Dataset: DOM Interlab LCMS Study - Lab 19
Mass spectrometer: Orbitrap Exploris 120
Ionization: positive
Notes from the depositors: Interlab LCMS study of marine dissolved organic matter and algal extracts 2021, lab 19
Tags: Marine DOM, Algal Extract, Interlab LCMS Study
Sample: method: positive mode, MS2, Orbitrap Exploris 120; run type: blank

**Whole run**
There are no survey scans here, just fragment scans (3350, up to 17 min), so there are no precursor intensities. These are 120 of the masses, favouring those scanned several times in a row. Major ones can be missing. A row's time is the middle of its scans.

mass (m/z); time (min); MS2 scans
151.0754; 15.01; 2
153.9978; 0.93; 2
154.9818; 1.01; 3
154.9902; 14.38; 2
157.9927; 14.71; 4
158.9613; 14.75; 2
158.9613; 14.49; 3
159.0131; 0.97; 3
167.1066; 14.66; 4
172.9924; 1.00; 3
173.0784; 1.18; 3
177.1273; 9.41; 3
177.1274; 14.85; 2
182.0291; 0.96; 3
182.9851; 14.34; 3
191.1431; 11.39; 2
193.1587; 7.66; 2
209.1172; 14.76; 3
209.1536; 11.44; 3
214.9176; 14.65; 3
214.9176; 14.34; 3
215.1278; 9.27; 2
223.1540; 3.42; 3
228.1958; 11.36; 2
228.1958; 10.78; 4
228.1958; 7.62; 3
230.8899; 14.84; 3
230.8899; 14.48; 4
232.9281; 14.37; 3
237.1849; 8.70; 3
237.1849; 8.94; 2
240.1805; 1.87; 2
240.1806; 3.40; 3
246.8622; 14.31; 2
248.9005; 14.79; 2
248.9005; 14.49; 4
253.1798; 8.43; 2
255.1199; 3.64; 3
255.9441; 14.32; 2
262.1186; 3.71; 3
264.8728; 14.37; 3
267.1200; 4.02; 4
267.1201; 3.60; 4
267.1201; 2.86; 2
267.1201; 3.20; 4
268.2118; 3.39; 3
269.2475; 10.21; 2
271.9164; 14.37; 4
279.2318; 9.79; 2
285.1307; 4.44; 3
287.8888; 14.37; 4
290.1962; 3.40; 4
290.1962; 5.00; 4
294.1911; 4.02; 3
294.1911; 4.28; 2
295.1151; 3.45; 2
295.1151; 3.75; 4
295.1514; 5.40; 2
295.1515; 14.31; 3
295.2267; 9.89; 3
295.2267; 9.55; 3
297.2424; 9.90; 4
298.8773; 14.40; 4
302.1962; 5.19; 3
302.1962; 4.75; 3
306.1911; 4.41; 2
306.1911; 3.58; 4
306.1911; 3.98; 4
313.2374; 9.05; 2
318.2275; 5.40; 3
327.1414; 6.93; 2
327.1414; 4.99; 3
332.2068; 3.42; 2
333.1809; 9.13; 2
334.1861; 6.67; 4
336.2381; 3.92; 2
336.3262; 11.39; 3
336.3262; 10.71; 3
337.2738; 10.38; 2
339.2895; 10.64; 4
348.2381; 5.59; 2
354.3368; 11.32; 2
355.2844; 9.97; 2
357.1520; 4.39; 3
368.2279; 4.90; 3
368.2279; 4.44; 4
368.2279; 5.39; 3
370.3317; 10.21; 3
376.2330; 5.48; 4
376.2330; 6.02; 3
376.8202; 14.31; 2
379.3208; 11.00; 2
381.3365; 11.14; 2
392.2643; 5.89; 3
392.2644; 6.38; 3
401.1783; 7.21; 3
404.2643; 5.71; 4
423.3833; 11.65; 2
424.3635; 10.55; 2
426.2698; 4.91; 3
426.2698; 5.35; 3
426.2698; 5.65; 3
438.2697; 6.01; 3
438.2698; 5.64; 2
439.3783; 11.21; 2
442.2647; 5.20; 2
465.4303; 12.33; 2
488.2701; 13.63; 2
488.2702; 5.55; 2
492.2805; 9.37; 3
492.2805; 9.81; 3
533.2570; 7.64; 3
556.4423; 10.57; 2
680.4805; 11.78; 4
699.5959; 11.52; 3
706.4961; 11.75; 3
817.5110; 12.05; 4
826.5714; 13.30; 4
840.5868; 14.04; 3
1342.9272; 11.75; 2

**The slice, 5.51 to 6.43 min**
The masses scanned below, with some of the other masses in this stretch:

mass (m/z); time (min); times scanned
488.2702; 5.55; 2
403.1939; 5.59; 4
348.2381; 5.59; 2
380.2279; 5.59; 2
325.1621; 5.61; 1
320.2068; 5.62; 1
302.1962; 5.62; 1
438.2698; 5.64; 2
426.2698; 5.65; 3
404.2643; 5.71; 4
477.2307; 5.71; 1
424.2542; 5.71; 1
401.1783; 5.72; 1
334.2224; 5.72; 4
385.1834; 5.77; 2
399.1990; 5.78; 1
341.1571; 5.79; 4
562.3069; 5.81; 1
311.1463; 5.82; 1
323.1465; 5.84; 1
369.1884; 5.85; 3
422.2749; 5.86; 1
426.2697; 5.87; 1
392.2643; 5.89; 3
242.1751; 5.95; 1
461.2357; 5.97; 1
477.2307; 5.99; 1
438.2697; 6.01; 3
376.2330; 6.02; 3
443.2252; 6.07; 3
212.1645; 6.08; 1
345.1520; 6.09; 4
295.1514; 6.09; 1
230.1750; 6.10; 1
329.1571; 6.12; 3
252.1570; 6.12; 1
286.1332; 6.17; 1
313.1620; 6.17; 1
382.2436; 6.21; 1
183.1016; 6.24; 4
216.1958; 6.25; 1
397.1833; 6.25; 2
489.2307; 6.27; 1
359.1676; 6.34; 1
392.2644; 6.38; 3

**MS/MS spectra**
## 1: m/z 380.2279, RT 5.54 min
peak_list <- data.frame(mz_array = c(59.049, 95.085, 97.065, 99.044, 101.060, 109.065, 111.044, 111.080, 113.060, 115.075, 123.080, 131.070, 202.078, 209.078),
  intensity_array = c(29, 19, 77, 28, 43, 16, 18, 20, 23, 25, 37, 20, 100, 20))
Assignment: C17H34NO8+; most likely C17H30O8 as [M+NH4]+. No structure assigned. Confidence 0.89.
Annotated peaks:
m/z 131.070 C6H11O3+
m/z 115.075 C6H11O2+
m/z 113.060 C6H9O2+
m/z 111.080 C7H11O+
m/z 111.044 C6H7O2+
m/z 109.065 C7H9O+
m/z 101.060 C5H9O2+
m/z 99.044 C5H7O2+
m/z 97.065 C6H9O+
m/z 95.085 C7H11+
m/z 59.049 C3H7O+

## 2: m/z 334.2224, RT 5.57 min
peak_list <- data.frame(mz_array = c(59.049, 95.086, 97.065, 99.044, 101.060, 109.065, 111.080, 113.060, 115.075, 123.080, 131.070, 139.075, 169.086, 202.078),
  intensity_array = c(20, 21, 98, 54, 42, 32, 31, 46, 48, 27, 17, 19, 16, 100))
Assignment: C16H32NO6+; most likely C16H28O6 as [M+NH4]+. No structure assigned. Confidence 0.82.
Annotated peaks:
m/z 169.086 C9H13O3+
m/z 139.075 C8H11O2+
m/z 131.070 C6H11O3+
m/z 115.075 C6H11O2+
m/z 113.060 C6H9O2+
m/z 111.080 C7H11O+
m/z 109.065 C7H9O+
m/z 101.060 C5H9O2+
m/z 99.044 C5H7O2+
m/z 97.065 C6H9O+
m/z 95.086 C7H11+
m/z 59.049 C3H7O+

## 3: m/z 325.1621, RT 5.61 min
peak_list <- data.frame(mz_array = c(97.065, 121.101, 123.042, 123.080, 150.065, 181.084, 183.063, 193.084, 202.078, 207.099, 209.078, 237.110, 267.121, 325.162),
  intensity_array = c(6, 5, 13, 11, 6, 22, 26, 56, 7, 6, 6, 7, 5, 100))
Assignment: C15H26NaO6+; most likely C15H26O6 as [M+Na]+. No structure assigned. Confidence 0.88.
Annotated peaks:
m/z 325.162 C15H26NaO6+ precursor
m/z 267.121 C12H20NaO5+ (C3H6O lost)
m/z 237.110 C11H18NaO4+ (C4H8O2 lost)
m/z 209.078 C9H14NaO4+
m/z 207.099 C10H16NaO3+
m/z 193.084 C9H14NaO3+
m/z 183.063 C7H12NaO4+
m/z 181.084 C8H14NaO3+
m/z 123.042 C5H8NaO2+
m/z 97.065 C6H9O+

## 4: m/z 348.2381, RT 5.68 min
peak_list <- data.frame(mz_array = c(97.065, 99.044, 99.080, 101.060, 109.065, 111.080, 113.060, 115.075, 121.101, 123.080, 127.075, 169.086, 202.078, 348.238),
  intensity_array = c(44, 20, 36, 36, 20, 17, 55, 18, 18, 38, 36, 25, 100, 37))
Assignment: C17H34NO6+; most likely C17H30O6 as [M+NH4]+. No structure assigned. Confidence 0.75.
Annotated peaks:
m/z 348.238 C17H34NO6+ precursor
m/z 169.086 C9H13O3+
m/z 127.075 C7H11O2+
m/z 115.075 C6H11O2+
m/z 113.060 C6H9O2+
m/z 111.080 C7H11O+
m/z 109.065 C7H9O+
m/z 101.060 C5H9O2+
m/z 99.080 C6H11O+
m/z 99.044 C5H7O2+
m/z 97.065 C6H9O+

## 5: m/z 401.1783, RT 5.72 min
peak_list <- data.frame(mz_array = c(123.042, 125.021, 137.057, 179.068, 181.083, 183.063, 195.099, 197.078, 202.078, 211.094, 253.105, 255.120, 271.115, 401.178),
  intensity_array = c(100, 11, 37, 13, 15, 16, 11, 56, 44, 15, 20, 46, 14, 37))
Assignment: C17H30NaO9+; most likely C17H30O9 as [M+Na]+. No structure assigned. Confidence 0.84.
Annotated peaks:
m/z 401.178 C17H30NaO9+ precursor
m/z 271.115 C11H20NaO6+
m/z 255.120 C11H20NaO5+
m/z 253.105 C11H18NaO5+
m/z 211.094 C9H16NaO4+
m/z 197.078 C8H14NaO4+
m/z 195.099 C9H16NaO3+
m/z 183.063 C7H12NaO4+
m/z 181.083 C8H14NaO3+
m/z 179.068 C8H12NaO3+
m/z 137.057 C6H10NaO2+
m/z 125.021 C4H6NaO3+
m/z 123.042 C5H8NaO2+

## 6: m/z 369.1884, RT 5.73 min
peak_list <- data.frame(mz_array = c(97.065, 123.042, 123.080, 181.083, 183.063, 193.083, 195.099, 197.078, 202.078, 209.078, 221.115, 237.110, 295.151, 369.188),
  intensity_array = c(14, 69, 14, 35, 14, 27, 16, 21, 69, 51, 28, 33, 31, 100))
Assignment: C17H30NaO7+; most likely C17H30O7 as [M+Na]+. No structure assigned. Confidence 0.81.
Annotated peaks:
m/z 369.188 C17H30NaO7+ precursor
m/z 295.151 C14H24NaO5+ (C3H6O2 lost)
m/z 237.110 C11H18NaO4+
m/z 221.115 C11H18NaO3+
m/z 209.078 C9H14NaO4+
m/z 197.078 C8H14NaO4+
m/z 195.099 C9H16NaO3+
m/z 193.083 C9H14NaO3+
m/z 183.063 C7H12NaO4+
m/z 181.083 C8H14NaO3+
m/z 123.042 C5H8NaO2+
m/z 97.065 C6H9O+

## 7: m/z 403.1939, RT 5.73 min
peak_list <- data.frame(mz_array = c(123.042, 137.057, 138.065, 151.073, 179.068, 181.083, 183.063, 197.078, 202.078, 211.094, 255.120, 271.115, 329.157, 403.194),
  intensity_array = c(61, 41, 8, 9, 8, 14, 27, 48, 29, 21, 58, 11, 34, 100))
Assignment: Ion formula probably C17H32NaO9+. Confidence 0.64.
Annotated peaks:
m/z 403.194 C17H32NaO9+ precursor
m/z 329.157 C14H26NaO7+ (C3H6O2 lost)
m/z 271.115 C11H20NaO6+
m/z 255.120 C11H20NaO5+
m/z 211.094 C9H16NaO4+
m/z 197.078 C8H14NaO4+
m/z 183.063 C7H12NaO4+
m/z 181.083 C8H14NaO3+
m/z 179.068 C8H12NaO3+
m/z 151.073 C7H12NaO2+
m/z 137.057 C6H10NaO2+
m/z 123.042 C5H8NaO2+

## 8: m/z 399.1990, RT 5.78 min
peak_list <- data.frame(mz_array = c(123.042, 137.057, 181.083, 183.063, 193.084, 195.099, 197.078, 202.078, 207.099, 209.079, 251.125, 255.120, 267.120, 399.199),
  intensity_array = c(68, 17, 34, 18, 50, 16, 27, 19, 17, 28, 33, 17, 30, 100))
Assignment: C18H32NaO8+; most likely C18H32O8 as [M+Na]+. No structure assigned. Confidence 0.85.
Annotated peaks:
m/z 399.199 C18H32NaO8+ precursor
m/z 267.120 C12H20NaO5+
m/z 255.120 C11H20NaO5+
m/z 251.125 C12H20NaO4+
m/z 209.079 C9H14NaO4+
m/z 207.099 C10H16NaO3+
m/z 197.078 C8H14NaO4+
m/z 195.099 C9H16NaO3+
m/z 193.084 C9H14NaO3+
m/z 183.063 C7H12NaO4+
m/z 181.083 C8H14NaO3+
m/z 137.057 C6H10NaO2+
m/z 123.042 C5H8NaO2+

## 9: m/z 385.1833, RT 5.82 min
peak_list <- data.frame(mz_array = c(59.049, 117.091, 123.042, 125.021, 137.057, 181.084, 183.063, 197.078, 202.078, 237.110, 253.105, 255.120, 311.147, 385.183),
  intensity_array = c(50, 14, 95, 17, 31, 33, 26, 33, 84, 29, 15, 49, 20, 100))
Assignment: C17H30NaO8+; most likely C17H30O8 as [M+Na]+. No structure assigned. This scan alone may not settle the call. Confidence 0.82.
Annotated peaks:
m/z 385.183 C17H30NaO8+ precursor
m/z 311.147 C14H24NaO6+ (C3H6O2 lost)
m/z 255.120 C11H20NaO5+
m/z 253.105 C11H18NaO5+
m/z 237.110 C11H18NaO4+
m/z 197.078 C8H14NaO4+
m/z 183.063 C7H12NaO4+
m/z 181.084 C8H14NaO3+
m/z 137.057 C6H10NaO2+
m/z 125.021 C4H6NaO3+
m/z 123.042 C5H8NaO2+
m/z 117.091 C6H13O2+
m/z 59.049 C3H7O+

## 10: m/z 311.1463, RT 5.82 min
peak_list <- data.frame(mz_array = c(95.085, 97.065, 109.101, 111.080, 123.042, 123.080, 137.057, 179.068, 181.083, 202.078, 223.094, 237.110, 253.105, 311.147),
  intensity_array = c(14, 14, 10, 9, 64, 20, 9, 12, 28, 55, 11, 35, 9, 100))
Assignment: Ion formula probably C14H24NaO6+. Confidence 0.65.
Annotated peaks:
m/z 311.147 C14H24NaO6+ precursor
m/z 253.105 C11H18NaO5+ (C3H6O lost)
m/z 237.110 C11H18NaO4+ (C3H6O2 lost)
m/z 223.094 C10H16NaO4+ (C4H8O2 lost)
m/z 181.083 C8H14NaO3+
m/z 179.068 C8H12NaO3+
m/z 137.057 C6H10NaO2+
m/z 123.042 C5H8NaO2+
m/z 111.080 C7H11O+
m/z 109.101 C8H13+
m/z 97.065 C6H9O+
m/z 95.085 C7H11+

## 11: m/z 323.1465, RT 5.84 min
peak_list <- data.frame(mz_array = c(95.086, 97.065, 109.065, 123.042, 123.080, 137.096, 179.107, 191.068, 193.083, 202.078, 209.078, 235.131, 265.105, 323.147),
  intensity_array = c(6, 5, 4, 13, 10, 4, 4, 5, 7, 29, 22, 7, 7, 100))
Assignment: C15H24NaO6+; most likely C15H24O6 as [M+Na]+. No structure assigned. Confidence 0.77.
Annotated peaks:
m/z 323.147 C15H24NaO6+ precursor
m/z 265.105 C12H18NaO5+ (C3H6O lost)
m/z 235.131 C12H20NaO3+ (C3H4O3 lost)
m/z 209.078 C9H14NaO4+
m/z 193.083 C9H14NaO3+
m/z 191.068 C9H12NaO3+
m/z 179.107 C11H15O2+
m/z 123.042 C5H8NaO2+
m/z 109.065 C7H9O+
m/z 97.065 C6H9O+
m/z 95.086 C7H11+

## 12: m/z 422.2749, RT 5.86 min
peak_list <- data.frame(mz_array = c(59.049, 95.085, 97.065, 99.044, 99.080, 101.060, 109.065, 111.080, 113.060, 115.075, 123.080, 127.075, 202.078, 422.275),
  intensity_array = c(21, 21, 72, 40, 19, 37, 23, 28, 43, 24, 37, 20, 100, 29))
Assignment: C20H40NO8+; most likely C20H36O8 as [M+NH4]+. No structure assigned. Confidence 0.93.
Annotated peaks:
m/z 422.275 C20H40NO8+ precursor
m/z 127.075 C7H11O2+
m/z 115.075 C6H11O2+
m/z 113.060 C6H9O2+
m/z 111.080 C7H11O+
m/z 109.065 C7H9O+
m/z 101.060 C5H9O2+
m/z 99.080 C6H11O+
m/z 99.044 C5H7O2+
m/z 97.065 C6H9O+
m/z 95.085 C7H11+
m/z 59.049 C3H7O+

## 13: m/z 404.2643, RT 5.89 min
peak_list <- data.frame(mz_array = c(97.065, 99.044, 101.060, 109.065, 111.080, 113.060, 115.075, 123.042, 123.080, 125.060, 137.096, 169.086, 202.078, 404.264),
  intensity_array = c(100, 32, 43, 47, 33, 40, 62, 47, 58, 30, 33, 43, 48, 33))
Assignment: Ion formula probably C20H38NO7+. Confidence 0.65.
Annotated peaks:
m/z 404.264 C20H38NO7+ precursor
m/z 169.086 C9H13O3+
m/z 125.060 C7H9O2+
m/z 115.075 C6H11O2+
m/z 113.060 C6H9O2+
m/z 111.080 C7H11O+
m/z 109.065 C7H9O+
m/z 101.060 C5H9O2+
m/z 99.044 C5H7O2+
m/z 97.065 C6H9O+

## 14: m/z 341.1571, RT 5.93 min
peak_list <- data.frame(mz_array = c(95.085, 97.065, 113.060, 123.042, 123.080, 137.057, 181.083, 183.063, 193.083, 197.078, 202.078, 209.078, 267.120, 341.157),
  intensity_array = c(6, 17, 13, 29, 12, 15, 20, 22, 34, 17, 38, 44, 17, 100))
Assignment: C15H26NaO7+; most likely C15H26O7 as [M+Na]+. No structure assigned. Confidence 0.81.
Annotated peaks:
m/z 341.157 C15H26NaO7+ precursor
m/z 267.120 C12H20NaO5+ (C3H6O2 lost)
m/z 209.078 C9H14NaO4+
m/z 197.078 C8H14NaO4+
m/z 193.083 C9H14NaO3+
m/z 183.063 C7H12NaO4+
m/z 181.083 C8H14NaO3+
m/z 137.057 C6H10NaO2+
m/z 123.042 C5H8NaO2+
m/z 113.060 C6H9O2+
m/z 97.065 C6H9O+
m/z 95.085 C7H11+

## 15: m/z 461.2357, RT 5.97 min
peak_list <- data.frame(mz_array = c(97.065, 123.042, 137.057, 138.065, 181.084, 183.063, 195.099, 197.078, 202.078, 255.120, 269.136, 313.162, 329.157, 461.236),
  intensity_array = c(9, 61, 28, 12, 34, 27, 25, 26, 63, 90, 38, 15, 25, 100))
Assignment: Ion formula probably C20H38NaO10+. This ion alone may not settle the call. Confidence 0.72.
Annotated peaks:
m/z 461.236 C20H38NaO10+ precursor
m/z 329.157 C14H26NaO7+
m/z 313.162 C14H26NaO6+
m/z 269.136 C12H22NaO5+
m/z 255.120 C11H20NaO5+
m/z 197.078 C8H14NaO4+
m/z 195.099 C9H16NaO3+
m/z 183.063 C7H12NaO4+
m/z 181.084 C8H14NaO3+
m/z 137.057 C6H10NaO2+
m/z 123.042 C5H8NaO2+
m/z 97.065 C6H9O+

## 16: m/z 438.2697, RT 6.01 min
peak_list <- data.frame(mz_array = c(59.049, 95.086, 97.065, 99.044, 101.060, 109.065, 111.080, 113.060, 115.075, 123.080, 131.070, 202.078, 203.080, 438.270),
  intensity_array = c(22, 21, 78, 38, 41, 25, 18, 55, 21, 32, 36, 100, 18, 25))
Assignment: C20H40NO9+; most likely C20H36O9 as [M+NH4]+. No structure assigned. Confidence 0.78.
Annotated peaks:
m/z 438.270 C20H40NO9+ precursor
m/z 131.070 C6H11O3+
m/z 115.075 C6H11O2+
m/z 113.060 C6H9O2+
m/z 111.080 C7H11O+
m/z 109.065 C7H9O+
m/z 101.060 C5H9O2+
m/z 99.044 C5H7O2+
m/z 97.065 C6H9O+
m/z 95.086 C7H11+
m/z 59.049 C3H7O+

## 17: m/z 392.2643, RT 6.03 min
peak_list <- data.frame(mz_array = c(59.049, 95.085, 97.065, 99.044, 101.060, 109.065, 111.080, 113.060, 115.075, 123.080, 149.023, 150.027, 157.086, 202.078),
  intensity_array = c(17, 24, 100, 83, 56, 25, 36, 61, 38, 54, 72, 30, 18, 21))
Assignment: C19H38NO7+; most likely C19H34O7 as [M+NH4]+. No structure assigned. Confidence 0.90.
Annotated peaks:
m/z 157.086 C8H13O3+
m/z 149.023 C8H5O3+
m/z 115.075 C6H11O2+
m/z 113.060 C6H9O2+
m/z 111.080 C7H11O+
m/z 109.065 C7H9O+
m/z 101.060 C5H9O2+
m/z 99.044 C5H7O2+
m/z 97.065 C6H9O+
m/z 95.085 C7H11+
m/z 59.049 C3H7O+

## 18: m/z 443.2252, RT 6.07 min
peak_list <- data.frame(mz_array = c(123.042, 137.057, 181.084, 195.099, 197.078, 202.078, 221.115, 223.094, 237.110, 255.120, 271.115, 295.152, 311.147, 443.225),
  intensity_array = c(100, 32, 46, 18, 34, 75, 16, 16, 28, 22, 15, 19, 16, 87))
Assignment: C20H36NaO9+; most likely C20H36O9 as [M+Na]+. No structure assigned. Confidence 0.72.
Annotated peaks:
m/z 443.225 C20H36NaO9+ precursor
m/z 311.147 C14H24NaO6+
m/z 295.152 C14H24NaO5+
m/z 271.115 C11H20NaO6+
m/z 255.120 C11H20NaO5+
m/z 237.110 C11H18NaO4+
m/z 223.094 C10H16NaO4+
m/z 221.115 C11H18NaO3+
m/z 197.078 C8H14NaO4+
m/z 195.099 C9H16NaO3+
m/z 181.084 C8H14NaO3+
m/z 137.057 C6H10NaO2+
m/z 123.042 C5H8NaO2+

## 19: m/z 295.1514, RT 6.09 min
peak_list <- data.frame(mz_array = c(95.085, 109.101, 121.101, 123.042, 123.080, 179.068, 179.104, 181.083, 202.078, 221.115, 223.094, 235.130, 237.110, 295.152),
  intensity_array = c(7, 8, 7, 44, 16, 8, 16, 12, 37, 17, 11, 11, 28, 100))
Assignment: Likely magnesium adduct ion: MgC16H24O2Na+. Confidence 0.56.

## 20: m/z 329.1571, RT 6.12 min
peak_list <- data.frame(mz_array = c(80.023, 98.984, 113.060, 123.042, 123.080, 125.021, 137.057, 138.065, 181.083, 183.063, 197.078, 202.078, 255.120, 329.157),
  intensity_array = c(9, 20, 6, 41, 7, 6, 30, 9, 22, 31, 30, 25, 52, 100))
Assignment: C14H26NaO7+; most likely C14H26O7 as [M+Na]+. No structure assigned. Confidence 0.80.
Annotated peaks:
m/z 329.157 C14H26NaO7+ precursor
m/z 255.120 C11H20NaO5+ (C3H6O2 lost)
m/z 197.078 C8H14NaO4+
m/z 183.063 C7H12NaO4+
m/z 181.083 C8H14NaO3+
m/z 137.057 C6H10NaO2+
m/z 125.021 C4H6NaO3+
m/z 123.042 C5H8NaO2+
m/z 113.060 C6H9O2+

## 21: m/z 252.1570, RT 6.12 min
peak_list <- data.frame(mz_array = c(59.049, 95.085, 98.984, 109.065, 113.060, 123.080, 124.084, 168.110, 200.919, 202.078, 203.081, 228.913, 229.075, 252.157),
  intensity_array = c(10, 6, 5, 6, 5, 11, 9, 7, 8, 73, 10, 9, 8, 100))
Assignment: Ion formula C12H23NNaO3+; adduct and structure open. This ion alone may not settle the call.

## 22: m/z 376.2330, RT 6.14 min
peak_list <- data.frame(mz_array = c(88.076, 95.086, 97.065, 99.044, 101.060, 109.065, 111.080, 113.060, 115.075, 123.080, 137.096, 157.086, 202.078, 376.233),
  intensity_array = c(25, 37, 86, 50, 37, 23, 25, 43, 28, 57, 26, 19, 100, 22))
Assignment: Ion formula C18H34NO7+; adduct and structure open. Confidence 0.95.
Annotated peaks:
m/z 376.233 C18H34NO7+ precursor
m/z 157.086 C8H13O3+
m/z 115.075 C6H11O2+
m/z 113.060 C6H9O2+
m/z 111.080 C7H11O+
m/z 109.065 C7H9O+
m/z 101.060 C5H9O2+
m/z 99.044 C5H7O2+
m/z 97.065 C6H9O+
m/z 95.086 C7H11+

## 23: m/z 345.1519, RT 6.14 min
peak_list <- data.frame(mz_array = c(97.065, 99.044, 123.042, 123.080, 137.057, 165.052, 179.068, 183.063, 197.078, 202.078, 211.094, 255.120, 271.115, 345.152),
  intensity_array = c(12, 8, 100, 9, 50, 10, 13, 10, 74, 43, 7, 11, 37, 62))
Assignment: C14H26NaO8+; most likely C14H26O8 as [M+Na]+. No structure assigned. Confidence 0.76.
Annotated peaks:
m/z 345.152 C14H26NaO8+ precursor
m/z 271.115 C11H20NaO6+ (C3H6O2 lost)
m/z 255.120 C11H20NaO5+ (C3H6O3 lost)
m/z 211.094 C9H16NaO4+
m/z 197.078 C8H14NaO4+
m/z 183.063 C7H12NaO4+
m/z 179.068 C8H12NaO3+
m/z 165.052 C7H10NaO3+
m/z 137.057 C6H10NaO2+
m/z 123.042 C5H8NaO2+
m/z 99.044 C5H7O2+
m/z 97.065 C6H9O+

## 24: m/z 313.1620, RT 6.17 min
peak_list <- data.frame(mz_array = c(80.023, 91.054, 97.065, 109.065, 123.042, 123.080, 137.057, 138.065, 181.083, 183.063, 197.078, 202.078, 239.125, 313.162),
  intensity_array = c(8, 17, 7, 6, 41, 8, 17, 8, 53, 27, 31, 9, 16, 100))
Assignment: C14H26NaO6+; most likely C14H26O6 as [M+Na]+. No structure assigned. Confidence 0.76.
Annotated peaks:
m/z 313.162 C14H26NaO6+ precursor
m/z 239.125 C11H20NaO4+ (C3H6O2 lost)
m/z 197.078 C8H14NaO4+
m/z 183.063 C7H12NaO4+
m/z 181.083 C8H14NaO3+
m/z 137.057 C6H10NaO2+
m/z 123.042 C5H8NaO2+
m/z 109.065 C7H9O+
m/z 97.065 C6H9O+
m/z 91.054 C7H7+

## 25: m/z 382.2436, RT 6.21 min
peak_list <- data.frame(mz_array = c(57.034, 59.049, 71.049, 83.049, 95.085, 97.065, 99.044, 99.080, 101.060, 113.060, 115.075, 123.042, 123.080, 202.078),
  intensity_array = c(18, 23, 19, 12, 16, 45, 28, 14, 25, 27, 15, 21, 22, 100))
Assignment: Ion formula C17H36NO8+; adduct and structure open. This ion alone may not settle the call. Confidence 0.95.
Annotated peaks:
m/z 115.075 C6H11O2+
m/z 113.060 C6H9O2+
m/z 101.060 C5H9O2+
m/z 99.080 C6H11O+
m/z 99.044 C5H7O2+
m/z 97.065 C6H9O+
m/z 95.085 C7H11+
m/z 83.049 C5H7O+
m/z 71.049 C4H7O+
m/z 59.049 C3H7O+
m/z 57.034 C3H5O+

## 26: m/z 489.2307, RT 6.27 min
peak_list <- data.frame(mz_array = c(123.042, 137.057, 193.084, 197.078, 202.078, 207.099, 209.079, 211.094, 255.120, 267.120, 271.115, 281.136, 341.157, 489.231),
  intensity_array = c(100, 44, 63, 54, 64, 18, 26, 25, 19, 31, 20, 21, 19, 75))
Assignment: Formula candidates: C21H38NaO11+ 0.43.

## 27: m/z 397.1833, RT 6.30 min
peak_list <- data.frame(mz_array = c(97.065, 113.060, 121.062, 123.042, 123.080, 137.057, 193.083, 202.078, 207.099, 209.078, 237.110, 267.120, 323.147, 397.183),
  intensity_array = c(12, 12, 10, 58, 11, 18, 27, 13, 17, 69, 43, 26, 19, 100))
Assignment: C18H30NaO8+; most likely C18H30O8 as [M+Na]+. No structure assigned. Confidence 0.89.
Annotated peaks:
m/z 397.183 C18H30NaO8+ precursor
m/z 323.147 C15H24NaO6+ (C3H6O2 lost)
m/z 267.120 C12H20NaO5+
m/z 237.110 C11H18NaO4+
m/z 209.078 C9H14NaO4+
m/z 207.099 C10H16NaO3+
m/z 193.083 C9H14NaO3+
m/z 137.057 C6H10NaO2+
m/z 123.042 C5H8NaO2+
m/z 121.062 C6H10NaO+
m/z 113.060 C6H9O2+
m/z 97.065 C6H9O+

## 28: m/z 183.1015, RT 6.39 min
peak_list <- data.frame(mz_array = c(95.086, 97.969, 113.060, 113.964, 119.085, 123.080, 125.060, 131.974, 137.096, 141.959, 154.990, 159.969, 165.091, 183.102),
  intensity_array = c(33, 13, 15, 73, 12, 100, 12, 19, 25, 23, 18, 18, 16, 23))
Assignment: C10H15O3+; most likely C10H14O3 as [M+H]+. No structure assigned. Confidence 0.84.
Annotated peaks:
m/z 183.102 C10H15O3+ precursor
m/z 165.091 C10H13O2+ (H2O lost)
m/z 125.060 C7H9O2+ (C3H6O lost)
m/z 119.085 C9H11+ (CH2O2 + H2O lost)
m/z 113.060 C6H9O2+ (C4H6O lost)
m/z 95.086 C7H11+ (C3H4O3 lost)

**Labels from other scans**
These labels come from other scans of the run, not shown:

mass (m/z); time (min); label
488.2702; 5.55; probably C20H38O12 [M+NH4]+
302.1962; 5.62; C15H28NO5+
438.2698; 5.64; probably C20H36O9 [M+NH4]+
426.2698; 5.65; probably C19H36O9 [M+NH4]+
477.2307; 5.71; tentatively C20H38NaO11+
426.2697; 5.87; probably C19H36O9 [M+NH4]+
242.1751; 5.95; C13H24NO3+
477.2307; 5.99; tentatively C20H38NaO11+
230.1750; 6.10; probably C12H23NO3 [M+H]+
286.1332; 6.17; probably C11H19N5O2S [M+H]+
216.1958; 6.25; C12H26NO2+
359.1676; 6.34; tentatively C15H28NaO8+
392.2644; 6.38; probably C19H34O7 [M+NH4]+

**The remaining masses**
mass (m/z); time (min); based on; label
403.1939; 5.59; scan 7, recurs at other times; tentatively C17H32NaO9+ (perhaps background, or a peak's tail)
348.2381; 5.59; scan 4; probably C17H30O6 [M+NH4]+
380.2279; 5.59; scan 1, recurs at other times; probably C17H30O8 [M+NH4]+ (perhaps background, or a peak's tail)
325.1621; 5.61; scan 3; probably C15H26O6 [M+Na]+
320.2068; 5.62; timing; probably [M+NH4]+ of the molecule that gives 325.1621 (C15H26O6)
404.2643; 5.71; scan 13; tentatively C20H38NO7+
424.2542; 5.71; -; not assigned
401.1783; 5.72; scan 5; probably C17H30O9 [M+Na]+
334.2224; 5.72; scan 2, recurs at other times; probably C16H28O6 [M+NH4]+ (perhaps background, or a peak's tail)
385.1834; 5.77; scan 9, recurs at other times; probably C17H30O8 [M+Na]+ (perhaps background, or a peak's tail)
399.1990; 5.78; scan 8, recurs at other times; probably C18H32O8 [M+Na]+ (perhaps background, or a peak's tail)
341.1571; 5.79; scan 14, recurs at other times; probably C15H26O7 [M+Na]+ (perhaps background, or a peak's tail)
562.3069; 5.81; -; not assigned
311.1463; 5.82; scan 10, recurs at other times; tentatively C14H24NaO6+ (perhaps background, or a peak's tail)
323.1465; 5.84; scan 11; probably C15H24O6 [M+Na]+
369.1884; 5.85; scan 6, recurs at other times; probably C17H30O7 [M+Na]+ (perhaps background, or a peak's tail)
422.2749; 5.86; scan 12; probably C20H36O8 [M+NH4]+
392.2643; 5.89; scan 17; probably C19H34O7 [M+NH4]+
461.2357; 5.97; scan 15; tentatively C20H38NaO10+
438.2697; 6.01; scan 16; probably C20H36O9 [M+NH4]+
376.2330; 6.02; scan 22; C18H34NO7+
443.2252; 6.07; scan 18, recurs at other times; probably C20H36O9 [M+Na]+ (perhaps background, or a peak's tail)
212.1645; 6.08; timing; probably [M+H-H2O]+ of the molecule that gives 230.1750 (C12H23NO3)
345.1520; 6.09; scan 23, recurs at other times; probably C14H26O8 [M+Na]+ (perhaps background, or a peak's tail)
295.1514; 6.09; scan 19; probably a magnesium adduct ion
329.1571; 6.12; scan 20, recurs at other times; probably C14H26O7 [M+Na]+ (perhaps background, or a peak's tail)
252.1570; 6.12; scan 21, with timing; probably [M+Na]+ of the molecule that gives 230.1750 (C12H23NO3)
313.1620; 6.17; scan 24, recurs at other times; probably C14H26O6 [M+Na]+ (perhaps background, or a peak's tail)
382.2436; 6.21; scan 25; probably C17H36NO8+
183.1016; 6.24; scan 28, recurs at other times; probably C10H14O3 [M+H]+ (perhaps background, or a peak's tail)
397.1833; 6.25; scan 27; probably C18H30O8 [M+Na]+
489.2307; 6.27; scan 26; not assigned

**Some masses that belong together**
- At 5.61 min, 2 masses probably come from one molecule, C15H26O6: 325.1621 [M+Na]+ and 320.2068 [M+NH4]+.
- At 6.10 min, 3 masses probably come from one molecule, C12H23NO3: 230.1750 [M+H]+, 252.1570 [M+Na]+ and 212.1645 [M+H-H2O]+.